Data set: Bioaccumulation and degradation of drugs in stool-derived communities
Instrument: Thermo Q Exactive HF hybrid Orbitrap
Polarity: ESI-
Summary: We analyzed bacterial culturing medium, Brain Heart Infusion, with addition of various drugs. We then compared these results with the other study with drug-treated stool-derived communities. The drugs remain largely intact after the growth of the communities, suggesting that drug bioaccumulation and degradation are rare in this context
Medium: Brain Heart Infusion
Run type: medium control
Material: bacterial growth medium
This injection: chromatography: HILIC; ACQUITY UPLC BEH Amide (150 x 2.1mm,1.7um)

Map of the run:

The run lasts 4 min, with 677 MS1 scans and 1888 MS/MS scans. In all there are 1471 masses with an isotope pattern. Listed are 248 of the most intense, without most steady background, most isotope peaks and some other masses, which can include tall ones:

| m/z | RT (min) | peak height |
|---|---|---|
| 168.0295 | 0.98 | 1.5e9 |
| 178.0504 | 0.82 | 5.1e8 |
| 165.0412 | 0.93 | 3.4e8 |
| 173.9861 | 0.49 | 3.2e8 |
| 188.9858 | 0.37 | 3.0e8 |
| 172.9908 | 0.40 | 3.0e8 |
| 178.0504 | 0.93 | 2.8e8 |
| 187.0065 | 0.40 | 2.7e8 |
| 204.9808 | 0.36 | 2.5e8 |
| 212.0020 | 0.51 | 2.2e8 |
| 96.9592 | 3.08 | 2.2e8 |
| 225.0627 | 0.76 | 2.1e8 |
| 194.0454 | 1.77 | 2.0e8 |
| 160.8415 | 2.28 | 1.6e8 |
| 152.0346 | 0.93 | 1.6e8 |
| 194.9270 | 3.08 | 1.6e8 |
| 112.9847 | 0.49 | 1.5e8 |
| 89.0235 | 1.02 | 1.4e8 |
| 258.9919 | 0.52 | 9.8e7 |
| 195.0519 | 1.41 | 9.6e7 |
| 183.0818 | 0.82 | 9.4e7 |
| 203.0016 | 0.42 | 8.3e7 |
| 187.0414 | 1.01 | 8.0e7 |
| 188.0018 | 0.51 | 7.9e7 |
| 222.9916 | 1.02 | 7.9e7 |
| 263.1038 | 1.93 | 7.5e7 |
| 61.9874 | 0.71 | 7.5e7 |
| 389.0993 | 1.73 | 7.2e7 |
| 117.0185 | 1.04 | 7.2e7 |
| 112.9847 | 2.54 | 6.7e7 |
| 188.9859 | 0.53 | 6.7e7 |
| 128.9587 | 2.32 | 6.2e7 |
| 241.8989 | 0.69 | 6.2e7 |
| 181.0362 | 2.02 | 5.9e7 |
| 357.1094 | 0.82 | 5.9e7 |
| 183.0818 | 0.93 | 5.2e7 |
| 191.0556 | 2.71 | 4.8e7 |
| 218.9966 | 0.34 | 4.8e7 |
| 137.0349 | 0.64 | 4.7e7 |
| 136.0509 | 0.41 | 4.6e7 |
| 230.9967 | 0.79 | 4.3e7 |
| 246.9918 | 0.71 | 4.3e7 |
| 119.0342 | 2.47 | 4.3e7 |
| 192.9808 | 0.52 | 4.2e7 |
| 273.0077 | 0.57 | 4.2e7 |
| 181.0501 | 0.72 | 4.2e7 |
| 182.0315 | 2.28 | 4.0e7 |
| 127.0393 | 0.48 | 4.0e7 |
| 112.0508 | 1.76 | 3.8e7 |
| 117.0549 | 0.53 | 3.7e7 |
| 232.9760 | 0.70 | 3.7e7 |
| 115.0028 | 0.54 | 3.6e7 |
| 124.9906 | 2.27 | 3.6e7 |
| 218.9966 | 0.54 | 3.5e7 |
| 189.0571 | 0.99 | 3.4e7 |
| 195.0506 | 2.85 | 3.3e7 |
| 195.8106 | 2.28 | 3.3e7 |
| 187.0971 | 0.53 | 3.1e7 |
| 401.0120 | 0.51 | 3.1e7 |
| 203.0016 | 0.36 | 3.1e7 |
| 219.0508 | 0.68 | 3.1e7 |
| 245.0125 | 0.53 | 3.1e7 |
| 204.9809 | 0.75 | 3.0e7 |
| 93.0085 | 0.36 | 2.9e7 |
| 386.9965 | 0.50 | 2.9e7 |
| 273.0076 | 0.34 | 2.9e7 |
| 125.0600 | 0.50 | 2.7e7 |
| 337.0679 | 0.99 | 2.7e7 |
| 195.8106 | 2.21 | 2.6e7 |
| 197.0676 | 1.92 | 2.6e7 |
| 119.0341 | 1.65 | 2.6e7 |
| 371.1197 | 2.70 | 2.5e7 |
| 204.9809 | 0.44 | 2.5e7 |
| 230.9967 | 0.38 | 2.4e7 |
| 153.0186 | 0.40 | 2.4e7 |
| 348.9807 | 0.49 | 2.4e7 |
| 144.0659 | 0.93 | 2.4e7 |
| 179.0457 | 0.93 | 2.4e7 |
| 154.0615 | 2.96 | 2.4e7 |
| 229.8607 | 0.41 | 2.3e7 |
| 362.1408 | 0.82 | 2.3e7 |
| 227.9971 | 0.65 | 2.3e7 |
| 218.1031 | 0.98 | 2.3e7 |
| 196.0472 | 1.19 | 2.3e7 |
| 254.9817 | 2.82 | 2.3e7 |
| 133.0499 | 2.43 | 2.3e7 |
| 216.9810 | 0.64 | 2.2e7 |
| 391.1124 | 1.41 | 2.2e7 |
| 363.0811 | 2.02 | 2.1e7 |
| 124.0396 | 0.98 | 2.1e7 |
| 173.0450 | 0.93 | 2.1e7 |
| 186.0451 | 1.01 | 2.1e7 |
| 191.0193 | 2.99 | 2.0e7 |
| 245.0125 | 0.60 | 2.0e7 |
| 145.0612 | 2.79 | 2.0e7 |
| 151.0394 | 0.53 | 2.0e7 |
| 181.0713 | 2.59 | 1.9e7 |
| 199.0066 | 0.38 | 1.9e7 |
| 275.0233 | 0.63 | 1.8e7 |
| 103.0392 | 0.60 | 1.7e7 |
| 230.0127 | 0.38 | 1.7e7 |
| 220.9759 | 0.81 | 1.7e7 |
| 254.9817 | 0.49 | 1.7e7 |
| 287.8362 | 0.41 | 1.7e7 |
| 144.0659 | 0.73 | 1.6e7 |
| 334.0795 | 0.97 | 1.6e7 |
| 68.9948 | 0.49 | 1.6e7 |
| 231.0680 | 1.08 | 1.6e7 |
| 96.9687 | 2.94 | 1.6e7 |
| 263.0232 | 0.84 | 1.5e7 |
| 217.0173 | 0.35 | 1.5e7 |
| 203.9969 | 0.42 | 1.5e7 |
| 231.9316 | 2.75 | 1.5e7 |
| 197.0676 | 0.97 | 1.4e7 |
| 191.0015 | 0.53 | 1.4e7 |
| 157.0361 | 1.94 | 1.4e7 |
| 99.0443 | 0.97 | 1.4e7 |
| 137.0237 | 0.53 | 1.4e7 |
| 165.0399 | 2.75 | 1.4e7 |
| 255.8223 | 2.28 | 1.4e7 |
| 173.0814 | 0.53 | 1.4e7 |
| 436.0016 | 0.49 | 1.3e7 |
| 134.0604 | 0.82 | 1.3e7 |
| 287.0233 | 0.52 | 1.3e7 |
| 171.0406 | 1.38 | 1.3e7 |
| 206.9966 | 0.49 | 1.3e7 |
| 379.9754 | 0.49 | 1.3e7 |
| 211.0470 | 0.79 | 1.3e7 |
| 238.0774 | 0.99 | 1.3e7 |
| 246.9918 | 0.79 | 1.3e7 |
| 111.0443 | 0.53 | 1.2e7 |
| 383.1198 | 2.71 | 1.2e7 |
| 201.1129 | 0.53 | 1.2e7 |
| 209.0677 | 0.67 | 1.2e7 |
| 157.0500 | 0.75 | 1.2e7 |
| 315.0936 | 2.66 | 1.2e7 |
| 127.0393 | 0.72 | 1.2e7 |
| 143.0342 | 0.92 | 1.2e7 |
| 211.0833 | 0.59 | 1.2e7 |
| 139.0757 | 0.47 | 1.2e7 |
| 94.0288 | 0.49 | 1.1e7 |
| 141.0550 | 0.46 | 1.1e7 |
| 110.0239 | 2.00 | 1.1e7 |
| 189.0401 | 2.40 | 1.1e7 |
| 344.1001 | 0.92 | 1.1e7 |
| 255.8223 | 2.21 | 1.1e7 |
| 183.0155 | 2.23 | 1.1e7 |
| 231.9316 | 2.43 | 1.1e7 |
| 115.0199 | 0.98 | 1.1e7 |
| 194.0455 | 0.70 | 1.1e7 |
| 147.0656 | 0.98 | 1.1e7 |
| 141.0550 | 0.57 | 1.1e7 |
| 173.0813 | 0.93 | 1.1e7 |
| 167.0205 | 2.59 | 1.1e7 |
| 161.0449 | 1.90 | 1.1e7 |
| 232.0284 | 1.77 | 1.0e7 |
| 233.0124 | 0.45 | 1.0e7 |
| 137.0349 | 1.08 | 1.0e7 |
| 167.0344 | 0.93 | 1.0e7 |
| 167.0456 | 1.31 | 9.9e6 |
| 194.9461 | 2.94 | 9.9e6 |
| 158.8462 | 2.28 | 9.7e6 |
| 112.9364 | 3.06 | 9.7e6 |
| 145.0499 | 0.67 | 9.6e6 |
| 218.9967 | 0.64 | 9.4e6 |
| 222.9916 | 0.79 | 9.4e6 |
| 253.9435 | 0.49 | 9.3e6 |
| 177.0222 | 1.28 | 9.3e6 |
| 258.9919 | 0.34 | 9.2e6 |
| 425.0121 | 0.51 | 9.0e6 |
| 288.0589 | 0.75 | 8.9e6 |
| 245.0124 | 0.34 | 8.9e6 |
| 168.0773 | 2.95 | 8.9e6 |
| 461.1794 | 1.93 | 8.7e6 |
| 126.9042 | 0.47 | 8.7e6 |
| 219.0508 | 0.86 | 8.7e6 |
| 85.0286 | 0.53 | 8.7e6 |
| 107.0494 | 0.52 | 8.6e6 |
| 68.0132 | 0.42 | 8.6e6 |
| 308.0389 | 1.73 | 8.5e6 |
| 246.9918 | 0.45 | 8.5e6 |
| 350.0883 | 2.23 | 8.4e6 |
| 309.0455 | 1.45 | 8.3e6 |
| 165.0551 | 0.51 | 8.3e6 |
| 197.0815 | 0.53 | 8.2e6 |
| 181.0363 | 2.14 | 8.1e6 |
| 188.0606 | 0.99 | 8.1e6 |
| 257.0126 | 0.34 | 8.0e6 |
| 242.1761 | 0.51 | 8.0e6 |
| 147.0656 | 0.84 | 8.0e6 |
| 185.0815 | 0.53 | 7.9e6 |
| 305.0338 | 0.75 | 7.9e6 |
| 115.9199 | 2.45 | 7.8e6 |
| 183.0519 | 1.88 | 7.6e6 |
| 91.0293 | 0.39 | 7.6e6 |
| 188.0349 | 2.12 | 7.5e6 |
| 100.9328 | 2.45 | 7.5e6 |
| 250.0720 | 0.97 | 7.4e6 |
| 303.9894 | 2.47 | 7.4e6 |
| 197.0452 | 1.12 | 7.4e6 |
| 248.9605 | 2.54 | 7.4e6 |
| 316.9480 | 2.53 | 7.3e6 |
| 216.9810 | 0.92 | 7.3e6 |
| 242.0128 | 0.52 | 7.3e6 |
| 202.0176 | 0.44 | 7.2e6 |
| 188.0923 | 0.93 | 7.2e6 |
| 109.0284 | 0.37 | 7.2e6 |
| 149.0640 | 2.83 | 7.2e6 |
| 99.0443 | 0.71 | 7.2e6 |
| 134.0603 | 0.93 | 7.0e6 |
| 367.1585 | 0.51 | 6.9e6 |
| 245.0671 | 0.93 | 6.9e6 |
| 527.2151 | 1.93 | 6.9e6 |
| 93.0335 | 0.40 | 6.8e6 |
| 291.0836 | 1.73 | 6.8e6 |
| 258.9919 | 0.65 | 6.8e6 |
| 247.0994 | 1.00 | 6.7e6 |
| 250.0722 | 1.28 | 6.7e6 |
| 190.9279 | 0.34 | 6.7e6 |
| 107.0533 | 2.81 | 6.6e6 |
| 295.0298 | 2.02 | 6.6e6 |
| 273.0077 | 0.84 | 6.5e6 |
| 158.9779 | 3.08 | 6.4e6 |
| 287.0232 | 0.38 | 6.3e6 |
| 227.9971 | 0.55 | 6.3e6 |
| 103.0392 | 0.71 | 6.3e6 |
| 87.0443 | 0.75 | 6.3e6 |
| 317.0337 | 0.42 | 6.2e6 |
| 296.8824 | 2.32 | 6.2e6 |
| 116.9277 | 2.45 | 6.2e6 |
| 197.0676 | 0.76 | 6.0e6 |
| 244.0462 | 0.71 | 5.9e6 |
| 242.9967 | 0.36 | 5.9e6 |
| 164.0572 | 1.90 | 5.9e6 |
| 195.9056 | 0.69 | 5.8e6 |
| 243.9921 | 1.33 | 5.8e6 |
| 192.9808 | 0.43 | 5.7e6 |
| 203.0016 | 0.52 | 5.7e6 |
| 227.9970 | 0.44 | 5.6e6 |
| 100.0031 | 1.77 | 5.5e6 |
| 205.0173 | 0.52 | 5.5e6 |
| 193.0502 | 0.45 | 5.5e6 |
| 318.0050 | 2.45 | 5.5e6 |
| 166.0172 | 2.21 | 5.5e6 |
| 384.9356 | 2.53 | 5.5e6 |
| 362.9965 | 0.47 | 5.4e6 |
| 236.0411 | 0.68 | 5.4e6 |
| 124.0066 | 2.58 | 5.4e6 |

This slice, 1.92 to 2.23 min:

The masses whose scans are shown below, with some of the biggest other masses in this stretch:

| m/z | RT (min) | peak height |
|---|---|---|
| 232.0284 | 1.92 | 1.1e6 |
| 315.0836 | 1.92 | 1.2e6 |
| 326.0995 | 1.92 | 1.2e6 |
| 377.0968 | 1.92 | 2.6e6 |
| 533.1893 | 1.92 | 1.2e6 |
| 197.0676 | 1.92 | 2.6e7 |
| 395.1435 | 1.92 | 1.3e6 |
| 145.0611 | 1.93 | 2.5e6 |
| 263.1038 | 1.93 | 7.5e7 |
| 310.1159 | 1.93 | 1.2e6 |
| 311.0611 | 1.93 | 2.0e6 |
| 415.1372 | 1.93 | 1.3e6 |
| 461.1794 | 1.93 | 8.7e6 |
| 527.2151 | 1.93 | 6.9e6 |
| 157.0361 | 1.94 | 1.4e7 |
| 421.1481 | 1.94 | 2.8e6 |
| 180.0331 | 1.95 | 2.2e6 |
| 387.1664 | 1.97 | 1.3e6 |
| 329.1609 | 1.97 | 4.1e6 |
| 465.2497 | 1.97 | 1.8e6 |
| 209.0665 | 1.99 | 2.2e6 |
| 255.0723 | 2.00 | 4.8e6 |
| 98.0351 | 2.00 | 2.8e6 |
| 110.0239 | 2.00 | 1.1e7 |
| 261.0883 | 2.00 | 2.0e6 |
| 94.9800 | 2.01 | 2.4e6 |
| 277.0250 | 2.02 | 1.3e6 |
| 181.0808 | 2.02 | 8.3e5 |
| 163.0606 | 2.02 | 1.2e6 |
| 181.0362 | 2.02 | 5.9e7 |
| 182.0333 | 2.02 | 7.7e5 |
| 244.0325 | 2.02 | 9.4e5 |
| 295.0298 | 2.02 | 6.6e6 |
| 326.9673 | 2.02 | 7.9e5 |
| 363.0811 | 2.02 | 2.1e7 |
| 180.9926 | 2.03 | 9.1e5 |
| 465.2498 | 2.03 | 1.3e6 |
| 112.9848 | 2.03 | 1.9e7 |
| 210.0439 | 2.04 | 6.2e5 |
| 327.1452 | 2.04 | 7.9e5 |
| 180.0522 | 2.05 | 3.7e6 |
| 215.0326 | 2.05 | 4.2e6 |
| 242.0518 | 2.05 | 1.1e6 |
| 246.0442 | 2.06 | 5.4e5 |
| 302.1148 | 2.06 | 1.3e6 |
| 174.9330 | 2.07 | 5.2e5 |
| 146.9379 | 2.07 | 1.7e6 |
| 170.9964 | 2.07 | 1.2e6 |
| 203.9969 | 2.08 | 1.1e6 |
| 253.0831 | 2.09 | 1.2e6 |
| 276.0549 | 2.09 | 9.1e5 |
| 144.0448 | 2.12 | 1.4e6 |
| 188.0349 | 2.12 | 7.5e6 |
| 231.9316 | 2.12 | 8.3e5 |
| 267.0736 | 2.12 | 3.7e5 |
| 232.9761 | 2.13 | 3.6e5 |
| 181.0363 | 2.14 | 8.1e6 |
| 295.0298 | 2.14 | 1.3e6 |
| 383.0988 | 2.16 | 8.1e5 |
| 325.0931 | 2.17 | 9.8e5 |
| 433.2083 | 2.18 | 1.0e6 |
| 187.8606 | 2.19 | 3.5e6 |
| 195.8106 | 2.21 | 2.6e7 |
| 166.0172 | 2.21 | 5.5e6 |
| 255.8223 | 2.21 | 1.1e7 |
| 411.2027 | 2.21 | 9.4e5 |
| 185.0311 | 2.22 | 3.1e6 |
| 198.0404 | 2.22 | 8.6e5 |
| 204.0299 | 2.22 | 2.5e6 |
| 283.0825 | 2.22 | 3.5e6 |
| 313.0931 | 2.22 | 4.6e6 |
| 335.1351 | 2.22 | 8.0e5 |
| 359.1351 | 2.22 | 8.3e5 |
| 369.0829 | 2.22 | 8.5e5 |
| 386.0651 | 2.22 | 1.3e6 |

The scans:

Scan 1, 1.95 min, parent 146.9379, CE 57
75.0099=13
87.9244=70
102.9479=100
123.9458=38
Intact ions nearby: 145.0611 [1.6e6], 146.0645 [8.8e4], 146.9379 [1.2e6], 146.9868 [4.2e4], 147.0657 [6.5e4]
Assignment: Likely iron adduct ion: FeC2H3O4-. Confidence 0.96.

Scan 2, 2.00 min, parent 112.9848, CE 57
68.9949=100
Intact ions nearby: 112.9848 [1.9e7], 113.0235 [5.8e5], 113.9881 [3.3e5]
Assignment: Likely Trifluoroacetic acid, O=C(O)C(F)(F)F (C2HF3O2, [M-H]-). Confidence 0.77. Class: Carboxylic acids and derivatives. This scan alone may not settle the call.
Fragment ions:
  68.9949: CF3-
Structure candidates for C2HF3O2 [M-H]-, most likely first:
  Trifluoroacetic acid, O=C(O)C(F)(F)F 0.77
  other 0.23

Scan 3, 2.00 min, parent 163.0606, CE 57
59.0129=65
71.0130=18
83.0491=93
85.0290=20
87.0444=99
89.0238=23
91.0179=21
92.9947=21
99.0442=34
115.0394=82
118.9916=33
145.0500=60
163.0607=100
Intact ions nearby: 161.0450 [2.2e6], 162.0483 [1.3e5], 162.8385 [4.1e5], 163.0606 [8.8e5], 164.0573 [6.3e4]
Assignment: Ion formula C6H11O5-; adduct and structure open. Confidence 1.00.
Fragment ions:
  163.0607: C6H11O5- (precursor)
  145.0500: C6H9O4-
  115.0394: C5H7O3-
  99.0442: C5H7O2-
  89.0238: C3H5O3-
  87.0444: C4H7O2-
  85.0290: C4H5O2-
  83.0491: C5H7O-
  71.0130: C3H3O2-
  59.0129: C2H3O2-

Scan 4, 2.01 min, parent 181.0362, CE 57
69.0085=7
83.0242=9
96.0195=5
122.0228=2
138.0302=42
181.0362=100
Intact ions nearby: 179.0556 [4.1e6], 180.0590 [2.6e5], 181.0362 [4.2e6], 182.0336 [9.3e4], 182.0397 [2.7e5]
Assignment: Level 2: 1-methyluric acid | C6H6N4O3 | [M-H]- | Cn1c(=O)[nH]c2[nH]c(=O)[nH]c2c1=O. Compound class: Organoheterocyclic compounds > Imidazopyrimidines.
Fragment ions:
  181.0362: C6H5N4O3- (precursor)
  138.0302: C5H4N3O2-
  96.0195: C3H2N3O-
  83.0242: C3H3N2O-
  69.0085: C2HN2O-

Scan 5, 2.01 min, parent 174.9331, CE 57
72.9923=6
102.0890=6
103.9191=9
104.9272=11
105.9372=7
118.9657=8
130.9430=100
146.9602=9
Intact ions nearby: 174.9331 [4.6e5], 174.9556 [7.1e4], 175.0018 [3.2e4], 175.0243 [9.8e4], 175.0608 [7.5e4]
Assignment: Likely inorganic or metal-containing ion. Confidence 0.80.

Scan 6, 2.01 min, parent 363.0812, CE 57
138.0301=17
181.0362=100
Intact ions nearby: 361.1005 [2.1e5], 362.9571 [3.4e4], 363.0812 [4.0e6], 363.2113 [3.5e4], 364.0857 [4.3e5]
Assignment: Comes out with scan 4, and together they fit one molecule, C6H6N4O3, as [M-H]- there and [2M-H]- here. That would make the ion C12H11N8O6-.
Fragment ions:
  181.0362: C6H5N4O3-
  138.0301: C5H4N3O2-

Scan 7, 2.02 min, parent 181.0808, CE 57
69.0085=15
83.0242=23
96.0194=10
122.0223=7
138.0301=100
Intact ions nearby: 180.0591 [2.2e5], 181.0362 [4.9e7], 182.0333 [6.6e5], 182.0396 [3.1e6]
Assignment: Formula: undetermined. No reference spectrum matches. The spectrum may be mixed.

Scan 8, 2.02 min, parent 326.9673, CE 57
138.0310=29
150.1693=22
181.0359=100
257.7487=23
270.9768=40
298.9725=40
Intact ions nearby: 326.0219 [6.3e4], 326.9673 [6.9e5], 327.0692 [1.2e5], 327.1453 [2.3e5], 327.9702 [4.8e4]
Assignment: Losses from the precursor: CO to 298.9725. Candidate ion formulas, none certain: C8H9O10P2- 0.46. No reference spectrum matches.

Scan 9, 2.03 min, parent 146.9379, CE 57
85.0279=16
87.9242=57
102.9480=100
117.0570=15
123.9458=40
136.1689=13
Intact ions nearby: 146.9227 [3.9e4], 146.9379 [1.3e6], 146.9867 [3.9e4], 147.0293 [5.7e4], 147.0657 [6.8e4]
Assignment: Likely iron adduct ion: FeC2H3O4-. Confidence 0.96.

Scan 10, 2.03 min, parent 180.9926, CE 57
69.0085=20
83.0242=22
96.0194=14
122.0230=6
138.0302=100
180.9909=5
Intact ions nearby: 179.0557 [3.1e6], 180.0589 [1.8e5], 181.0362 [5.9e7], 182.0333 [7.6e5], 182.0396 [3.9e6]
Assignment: Formula: undetermined. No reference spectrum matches. The spectrum may be mixed.

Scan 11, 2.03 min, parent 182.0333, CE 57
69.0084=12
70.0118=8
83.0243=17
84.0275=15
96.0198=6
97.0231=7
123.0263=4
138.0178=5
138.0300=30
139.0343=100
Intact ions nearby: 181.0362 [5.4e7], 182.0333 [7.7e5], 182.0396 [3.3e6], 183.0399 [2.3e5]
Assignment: Formula: undetermined. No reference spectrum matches. The spectrum may be mixed.

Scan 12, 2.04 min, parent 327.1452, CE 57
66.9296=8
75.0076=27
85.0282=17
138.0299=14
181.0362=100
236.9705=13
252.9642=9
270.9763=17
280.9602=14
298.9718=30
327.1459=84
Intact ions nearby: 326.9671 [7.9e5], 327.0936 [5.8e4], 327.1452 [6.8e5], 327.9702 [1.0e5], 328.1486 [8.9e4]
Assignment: Tentative composition C16H23O7-. This ion alone may not settle the call. The spectrum may be mixed.

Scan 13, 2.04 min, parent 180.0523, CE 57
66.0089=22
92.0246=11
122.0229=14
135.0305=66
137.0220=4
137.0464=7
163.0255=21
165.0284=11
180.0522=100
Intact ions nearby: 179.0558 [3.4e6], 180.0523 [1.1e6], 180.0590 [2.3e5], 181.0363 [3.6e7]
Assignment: Ion formula C6H6N5O2-; adduct and structure open. Confidence 1.00. Class: Imidazopyrimidines.
Fragment ions:
  180.0522: C6H6N5O2- (precursor)
  137.0464: C5H5N4O-
  135.0305: C5H3N4O-
  92.0246: C4H2N3-

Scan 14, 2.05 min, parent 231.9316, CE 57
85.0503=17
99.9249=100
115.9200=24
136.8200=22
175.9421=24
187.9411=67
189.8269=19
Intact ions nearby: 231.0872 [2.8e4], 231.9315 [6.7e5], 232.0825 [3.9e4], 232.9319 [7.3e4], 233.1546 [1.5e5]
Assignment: Likely inorganic or metal-containing ion. Confidence 0.80.

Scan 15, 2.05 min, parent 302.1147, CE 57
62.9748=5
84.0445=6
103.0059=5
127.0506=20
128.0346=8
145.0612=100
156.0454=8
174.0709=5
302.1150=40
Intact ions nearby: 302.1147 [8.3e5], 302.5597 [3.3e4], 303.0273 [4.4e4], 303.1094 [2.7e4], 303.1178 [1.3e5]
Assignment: Tentatively NC(=O)CCC(NC(=O)Cc1cc2ccccc2[nH]1)C(=O)O (C15H17N3O4, [M-H]-). Confidence 0.51. Class: Carboxylic acids and derivatives.
Fragment ions:
  302.1150: C15H16N3O4- (precursor)
  156.0454: C10H6NO-
  145.0612: C5H9N2O3-
  128.0346: C5H6NO3-
  127.0506: C5H7N2O2-
  84.0445: C4H6NO-
Structure candidates for C15H17N3O4 [M-H]-, most likely first:
  NC(=O)CCC(NC(=O)Cc1cc2ccccc2[nH]1)C(=O)O 0.51
  indol-3-ylacetylglutamine, NC(=O)CCC(NC(=O)Cc1c[nH]c2ccccc12)C(=O)O 0.14
  other 0.35

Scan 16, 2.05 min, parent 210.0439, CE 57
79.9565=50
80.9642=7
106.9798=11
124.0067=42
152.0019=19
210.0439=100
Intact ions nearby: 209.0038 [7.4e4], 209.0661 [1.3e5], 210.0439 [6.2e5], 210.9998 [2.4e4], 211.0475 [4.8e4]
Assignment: Likely formula C6H13NO5S ([M-H]-, ion C6H12NO5S-). Confidence 0.99. Class: Organic sulfonic acids and derivatives.
Fragment ions:
  210.0439: C6H12NO5S- (precursor)
  152.0019: C3H6NO4S-
  124.0067: C2H6NO3S-
  106.9798: C2H3O3S-
  80.9642: HO3S-
Structure candidates for C6H13NO5S [M-H]-, most likely first:
  2-(2-hydroxybutanoylamino)ethanesulfonic acid, CCC(O)C(=O)NCCS(=O)(=O)O (in silico) 0.05
  CC(C)(O)C(=O)NCCS(=O)(=O)O (in silico) 0.05
  other 0.90

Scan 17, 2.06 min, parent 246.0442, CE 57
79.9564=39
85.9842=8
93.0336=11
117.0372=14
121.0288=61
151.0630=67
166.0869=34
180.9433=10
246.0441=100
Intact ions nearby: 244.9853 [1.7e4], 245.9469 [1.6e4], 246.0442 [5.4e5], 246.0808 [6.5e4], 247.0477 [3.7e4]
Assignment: Ion C9H12NO5S-; neutral C9H13NO5S, RDBE 4; structure open.
Fragment ions:
  246.0441: C9H12NO5S- (precursor)
  166.0869: C9H12NO2-
  121.0288: C7H5O2-
  117.0372: C5H9OS-
  93.0336: C6H5O-

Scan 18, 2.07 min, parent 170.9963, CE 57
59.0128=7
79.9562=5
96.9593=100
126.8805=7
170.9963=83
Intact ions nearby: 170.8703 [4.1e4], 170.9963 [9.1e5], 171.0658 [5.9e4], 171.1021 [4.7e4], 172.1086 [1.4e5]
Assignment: Tentative composition C3H7O6S-. Confidence 0.82.
Fragment ions:
  170.9963: C3H7O6S- (precursor)
  96.9593: HO4S-
  59.0128: C2H3O2-

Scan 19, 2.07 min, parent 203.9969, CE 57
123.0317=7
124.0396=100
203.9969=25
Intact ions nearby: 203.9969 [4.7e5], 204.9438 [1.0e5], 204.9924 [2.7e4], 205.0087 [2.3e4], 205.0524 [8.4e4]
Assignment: Tentative composition C6H6NO5S-. Confidence 0.72.
Fragment ions:
  203.9969: C6H6NO5S- (precursor)
  124.0396: C6H6NO2-

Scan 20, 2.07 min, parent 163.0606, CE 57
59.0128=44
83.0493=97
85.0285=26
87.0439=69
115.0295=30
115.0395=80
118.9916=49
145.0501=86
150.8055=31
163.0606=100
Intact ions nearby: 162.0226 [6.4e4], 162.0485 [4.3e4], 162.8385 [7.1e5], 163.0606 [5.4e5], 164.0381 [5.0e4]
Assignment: Ion formula C6H11O5-; adduct and structure open. Confidence 1.00.
Fragment ions:
  163.0606: C6H11O5- (precursor)
  145.0501: C6H9O4-
  115.0395: C5H7O3-
  87.0439: C4H7O2-
  85.0285: C4H5O2-
  83.0493: C5H7O-
  59.0128: C2H3O2-

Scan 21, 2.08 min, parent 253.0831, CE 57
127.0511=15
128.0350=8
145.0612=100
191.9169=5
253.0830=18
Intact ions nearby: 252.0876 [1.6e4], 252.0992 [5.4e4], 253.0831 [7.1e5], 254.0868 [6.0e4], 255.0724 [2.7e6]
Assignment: Likely formula C11H14N2O5 ([M-H]-, ion C11H13N2O5-). Confidence 0.98. Class: Carboxylic acids and derivatives.
Fragment ions:
  253.0830: C11H13N2O5- (precursor)
  145.0612: C5H9N2O3-
  128.0350: C5H6NO3-
  127.0511: C5H7N2O2-
Structure candidates for C11H14N2O5 [M-H]-, most likely first:
  5-amino-2-[[2-(furan-2-yl)acetyl]amino]-5-oxopentanoic acid, NC(=O)CCC(NC(=O)Cc1ccco1)C(=O)O (in silico) 0.16
  NC(CCC(=O)NC1CC(=O)C=CC1=O)C(=O)O (in silico) 0.03
  other 0.81

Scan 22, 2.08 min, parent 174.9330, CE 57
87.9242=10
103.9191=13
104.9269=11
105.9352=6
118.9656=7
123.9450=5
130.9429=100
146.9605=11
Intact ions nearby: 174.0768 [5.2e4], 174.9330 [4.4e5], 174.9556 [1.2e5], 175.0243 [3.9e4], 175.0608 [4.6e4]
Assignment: Likely inorganic or metal-containing ion. Confidence 0.80.

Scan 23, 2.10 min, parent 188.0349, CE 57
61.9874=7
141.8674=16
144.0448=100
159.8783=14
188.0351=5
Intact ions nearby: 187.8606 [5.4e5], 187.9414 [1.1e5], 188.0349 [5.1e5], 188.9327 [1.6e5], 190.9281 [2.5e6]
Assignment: Likely formula C10H7NO3 ([M-H]-, ion C10H6NO3-). Confidence 0.95.
Fragment ions:
  188.0351: C10H6NO3- (precursor)
  144.0448: C9H6NO-
Structure candidates for C10H7NO3 [M-H]-, most likely first:
  Kynurenic acid, O=C(O)c1cc(=O)c2ccccc2[nH]1 0.34
  4-oxo-1H-quinoline-3-carboxylic acid, O=C(O)c1cnc2ccccc2c1O 0.04
  other 0.62

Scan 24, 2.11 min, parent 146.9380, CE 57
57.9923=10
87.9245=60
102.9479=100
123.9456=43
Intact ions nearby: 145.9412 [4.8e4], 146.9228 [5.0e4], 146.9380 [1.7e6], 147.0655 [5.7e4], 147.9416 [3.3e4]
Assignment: Likely iron adduct ion: FeC2H3O4-. Confidence 0.96.

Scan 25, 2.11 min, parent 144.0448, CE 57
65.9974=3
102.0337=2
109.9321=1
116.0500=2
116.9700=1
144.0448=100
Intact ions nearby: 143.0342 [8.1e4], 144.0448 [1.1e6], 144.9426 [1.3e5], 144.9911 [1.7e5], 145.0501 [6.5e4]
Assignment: Likely formula C9H7NO ([M-H]-, ion C9H6NO-). Confidence 0.98.
Fragment ions:
  144.0448: C9H6NO- (precursor)
  116.0500: C8H6N-
  102.0337: C7H4N-
  65.9974: C3NO-

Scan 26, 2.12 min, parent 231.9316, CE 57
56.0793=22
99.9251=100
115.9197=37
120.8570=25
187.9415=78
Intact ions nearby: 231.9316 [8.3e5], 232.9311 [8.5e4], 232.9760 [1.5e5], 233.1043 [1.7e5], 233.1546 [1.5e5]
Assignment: Likely inorganic or metal-containing ion. Confidence 0.65.

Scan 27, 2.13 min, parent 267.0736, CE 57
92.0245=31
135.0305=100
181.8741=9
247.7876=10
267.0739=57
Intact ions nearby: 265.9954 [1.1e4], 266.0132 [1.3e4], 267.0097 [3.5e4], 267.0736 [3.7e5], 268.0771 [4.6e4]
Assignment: Likely formula C10H12N4O5 ([M-H]-, ion C10H11N4O5-). Confidence 0.78.
Fragment ions:
  267.0739: C10H11N4O5- (precursor)
  135.0305: C5H3N4O-
  92.0245: C4H2N3-

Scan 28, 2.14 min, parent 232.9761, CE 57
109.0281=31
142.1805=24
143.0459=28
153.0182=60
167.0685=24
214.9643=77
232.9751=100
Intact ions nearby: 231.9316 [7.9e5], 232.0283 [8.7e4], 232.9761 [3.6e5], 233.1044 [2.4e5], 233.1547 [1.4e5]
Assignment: Likely formula C7H6O7S ([M-H]-, ion C7H5O7S-). Confidence 0.86. The spectrum may be mixed.
Fragment ions:
  232.9751: C7H5O7S- (precursor)
  153.0182: C7H5O4-
  109.0281: C6H5O2-
Structure candidates for C7H6O7S [M-H]-, most likely first:
  2-Hydroxy-5-(sulfooxy)benzoic acid, O=C(O)c1cc(OS(=O)(=O)O)ccc1O 0.11
  4-Hydroxy-3-(sulfooxy)benzoic acid, O=C(O)c1ccc(O)c(OS(=O)(=O)O)c1 0.06
  2,3-dihydroxy-6-sulfobenzoic acid, O=C(O)c1c(S(=O)(=O)O)ccc(O)c1O 0.04
  other 0.79

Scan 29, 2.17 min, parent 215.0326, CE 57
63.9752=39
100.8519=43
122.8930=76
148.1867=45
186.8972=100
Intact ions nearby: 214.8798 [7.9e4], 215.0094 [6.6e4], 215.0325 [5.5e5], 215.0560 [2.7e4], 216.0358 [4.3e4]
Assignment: Likely inorganic or metal-containing ion. Confidence 0.65.

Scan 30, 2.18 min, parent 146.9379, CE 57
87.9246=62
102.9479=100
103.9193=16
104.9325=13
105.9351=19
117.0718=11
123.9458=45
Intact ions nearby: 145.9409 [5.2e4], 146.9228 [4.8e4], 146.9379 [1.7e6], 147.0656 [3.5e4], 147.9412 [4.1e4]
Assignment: Likely iron adduct ion: FeC2H3O4-. Confidence 0.96.

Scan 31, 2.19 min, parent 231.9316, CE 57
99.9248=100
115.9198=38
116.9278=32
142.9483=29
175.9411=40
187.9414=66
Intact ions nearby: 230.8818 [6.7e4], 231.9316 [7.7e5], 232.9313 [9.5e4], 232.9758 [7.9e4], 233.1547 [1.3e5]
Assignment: Likely inorganic or metal-containing ion. Confidence 0.80.

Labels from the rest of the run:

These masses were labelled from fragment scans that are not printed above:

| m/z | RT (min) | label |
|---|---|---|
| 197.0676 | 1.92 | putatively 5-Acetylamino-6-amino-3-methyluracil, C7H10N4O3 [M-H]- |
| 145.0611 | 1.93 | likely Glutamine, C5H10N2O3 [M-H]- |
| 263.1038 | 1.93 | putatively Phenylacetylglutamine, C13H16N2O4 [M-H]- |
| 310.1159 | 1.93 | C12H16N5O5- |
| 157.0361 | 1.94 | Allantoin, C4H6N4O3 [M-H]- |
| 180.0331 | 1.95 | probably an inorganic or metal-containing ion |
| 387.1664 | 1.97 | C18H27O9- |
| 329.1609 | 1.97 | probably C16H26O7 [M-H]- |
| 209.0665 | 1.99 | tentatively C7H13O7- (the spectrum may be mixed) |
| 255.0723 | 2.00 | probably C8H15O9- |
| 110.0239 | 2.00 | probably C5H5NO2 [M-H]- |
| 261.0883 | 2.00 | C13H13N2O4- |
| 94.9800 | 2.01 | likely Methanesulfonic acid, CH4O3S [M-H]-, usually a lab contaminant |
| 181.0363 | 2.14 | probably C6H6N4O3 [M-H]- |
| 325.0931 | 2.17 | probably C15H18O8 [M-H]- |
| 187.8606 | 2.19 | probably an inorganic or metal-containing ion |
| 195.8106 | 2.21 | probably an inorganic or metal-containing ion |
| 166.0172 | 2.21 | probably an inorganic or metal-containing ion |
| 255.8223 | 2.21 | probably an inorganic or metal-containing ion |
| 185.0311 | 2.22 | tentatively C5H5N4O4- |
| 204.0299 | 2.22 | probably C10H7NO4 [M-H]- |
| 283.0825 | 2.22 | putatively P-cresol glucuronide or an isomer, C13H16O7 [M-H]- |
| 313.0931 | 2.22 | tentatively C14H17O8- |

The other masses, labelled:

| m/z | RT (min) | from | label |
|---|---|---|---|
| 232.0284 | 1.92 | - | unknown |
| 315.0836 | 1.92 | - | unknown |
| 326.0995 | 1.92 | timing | probably [M+NO3]- of the molecule that gives 263.1038 (putatively Phenylacetylglutamine) |
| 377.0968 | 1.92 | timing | probably [M+CF3COO]- of the molecule that gives 263.1038 (putatively Phenylacetylglutamine) |
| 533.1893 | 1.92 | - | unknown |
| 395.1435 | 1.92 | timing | probably [2M-H]- of the molecule that gives 197.0676 (putatively 5-Acetylamino-6-amino-3-methyluracil) |
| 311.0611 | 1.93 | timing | probably [M+CF3COO]- of the molecule that gives 197.0676 (putatively 5-Acetylamino-6-amino-3-methyluracil) |
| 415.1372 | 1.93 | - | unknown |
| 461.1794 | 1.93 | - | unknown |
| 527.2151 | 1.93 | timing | probably [2M-H]- of the molecule that gives 263.1038 (putatively Phenylacetylglutamine) |
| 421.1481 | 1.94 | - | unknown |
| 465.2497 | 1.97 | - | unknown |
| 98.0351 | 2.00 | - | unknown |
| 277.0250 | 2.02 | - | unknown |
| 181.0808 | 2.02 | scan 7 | unknown |
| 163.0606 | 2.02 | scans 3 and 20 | C6H11O5- |
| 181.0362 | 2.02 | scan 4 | putatively 1-methyluric acid, C6H6N4O3 [M-H]- |
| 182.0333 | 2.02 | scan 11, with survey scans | probably an isotope peak of 181.0362 |
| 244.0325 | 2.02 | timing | probably [M+NO3]- of the molecule that gives 181.0362 (putatively 1-methyluric acid) |
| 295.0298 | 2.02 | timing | probably [M+CF3COO]- of the molecule that gives 181.0362 (putatively 1-methyluric acid) |
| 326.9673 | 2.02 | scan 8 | unknown |
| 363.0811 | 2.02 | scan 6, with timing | probably [2M-H]- of the molecule that gives 181.0362 (putatively 1-methyluric acid) |
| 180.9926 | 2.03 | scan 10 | unknown |
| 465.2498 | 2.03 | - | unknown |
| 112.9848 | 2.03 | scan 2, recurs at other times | likely Trifluoroacetic acid, C2HF3O2 [M-H]-, usually a lab contaminant (perhaps background, or a peak's tail) |
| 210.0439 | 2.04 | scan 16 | probably C6H13NO5S [M-H]- |
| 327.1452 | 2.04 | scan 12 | tentatively C16H23O7- (the spectrum may be mixed) |
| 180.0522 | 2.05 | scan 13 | C6H6N5O2- |
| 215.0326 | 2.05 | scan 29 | probably an inorganic or metal-containing ion |
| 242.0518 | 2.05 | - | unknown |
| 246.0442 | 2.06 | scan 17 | C9H12NO5S- |
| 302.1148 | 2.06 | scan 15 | tentatively NC(=O)CCC(NC(=O)Cc1cc2ccccc2[nH]1)C(=O)O, C15H17N3O4 [M-H]- |
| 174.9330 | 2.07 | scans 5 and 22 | probably an inorganic or metal-containing ion |
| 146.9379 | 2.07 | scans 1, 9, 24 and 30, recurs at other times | probably an iron adduct ion (perhaps background, or a peak's tail) |
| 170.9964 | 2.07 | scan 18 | tentatively C3H7O6S- |
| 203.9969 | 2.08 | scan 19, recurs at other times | tentatively C6H6NO5S- (perhaps background, or a peak's tail) |
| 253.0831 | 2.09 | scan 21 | probably C11H14N2O5 [M-H]- |
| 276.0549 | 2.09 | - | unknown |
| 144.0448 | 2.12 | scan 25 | probably C9H7NO [M-H]- |
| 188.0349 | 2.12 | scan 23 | probably C10H7NO3 [M-H]- |
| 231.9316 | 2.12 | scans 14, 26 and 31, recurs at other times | probably an inorganic or metal-containing ion (perhaps background, or a peak's tail) |
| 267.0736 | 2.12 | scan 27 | probably C10H12N4O5 [M-H]- |
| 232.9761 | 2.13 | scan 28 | probably C7H6O7S [M-H]- (the spectrum may be mixed) |
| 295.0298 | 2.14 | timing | probably [M+CF3COO]- of the molecule that gives 181.0363 (C6H6N4O3) |
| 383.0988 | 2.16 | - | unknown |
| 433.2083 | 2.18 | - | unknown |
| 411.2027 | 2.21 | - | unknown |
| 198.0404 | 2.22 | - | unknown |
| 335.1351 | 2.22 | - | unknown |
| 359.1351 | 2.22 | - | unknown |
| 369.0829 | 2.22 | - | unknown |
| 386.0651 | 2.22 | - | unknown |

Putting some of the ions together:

- At 1.92 min, 3 masses probably come from one molecule, putatively 5-Acetylamino-6-amino-3-methyluracil (C7H10N4O3): 197.0676 [M-H]-, 311.0611 [M+CF3COO]- and 395.1435 [2M-H]-.
- At 1.93 min, 4 masses probably come from one molecule, putatively Phenylacetylglutamine (C13H16N2O4): 263.1038 [M-H]-, 326.0995 [M+NO3]-, 377.0968 [M+CF3COO]- and 527.2151 [2M-H]-.
- At 2.02 min, 4 masses probably come from one molecule, putatively 1-methyluric acid (C6H6N4O3): 181.0362 [M-H]-, 244.0325 [M+NO3]-, 295.0298 [M+CF3COO]- and 363.0811 [2M-H]-.
- At 2.14 min, 2 masses probably come from one molecule, C6H6N4O3: 181.0363 [M-H]- and 295.0298 [M+CF3COO]-.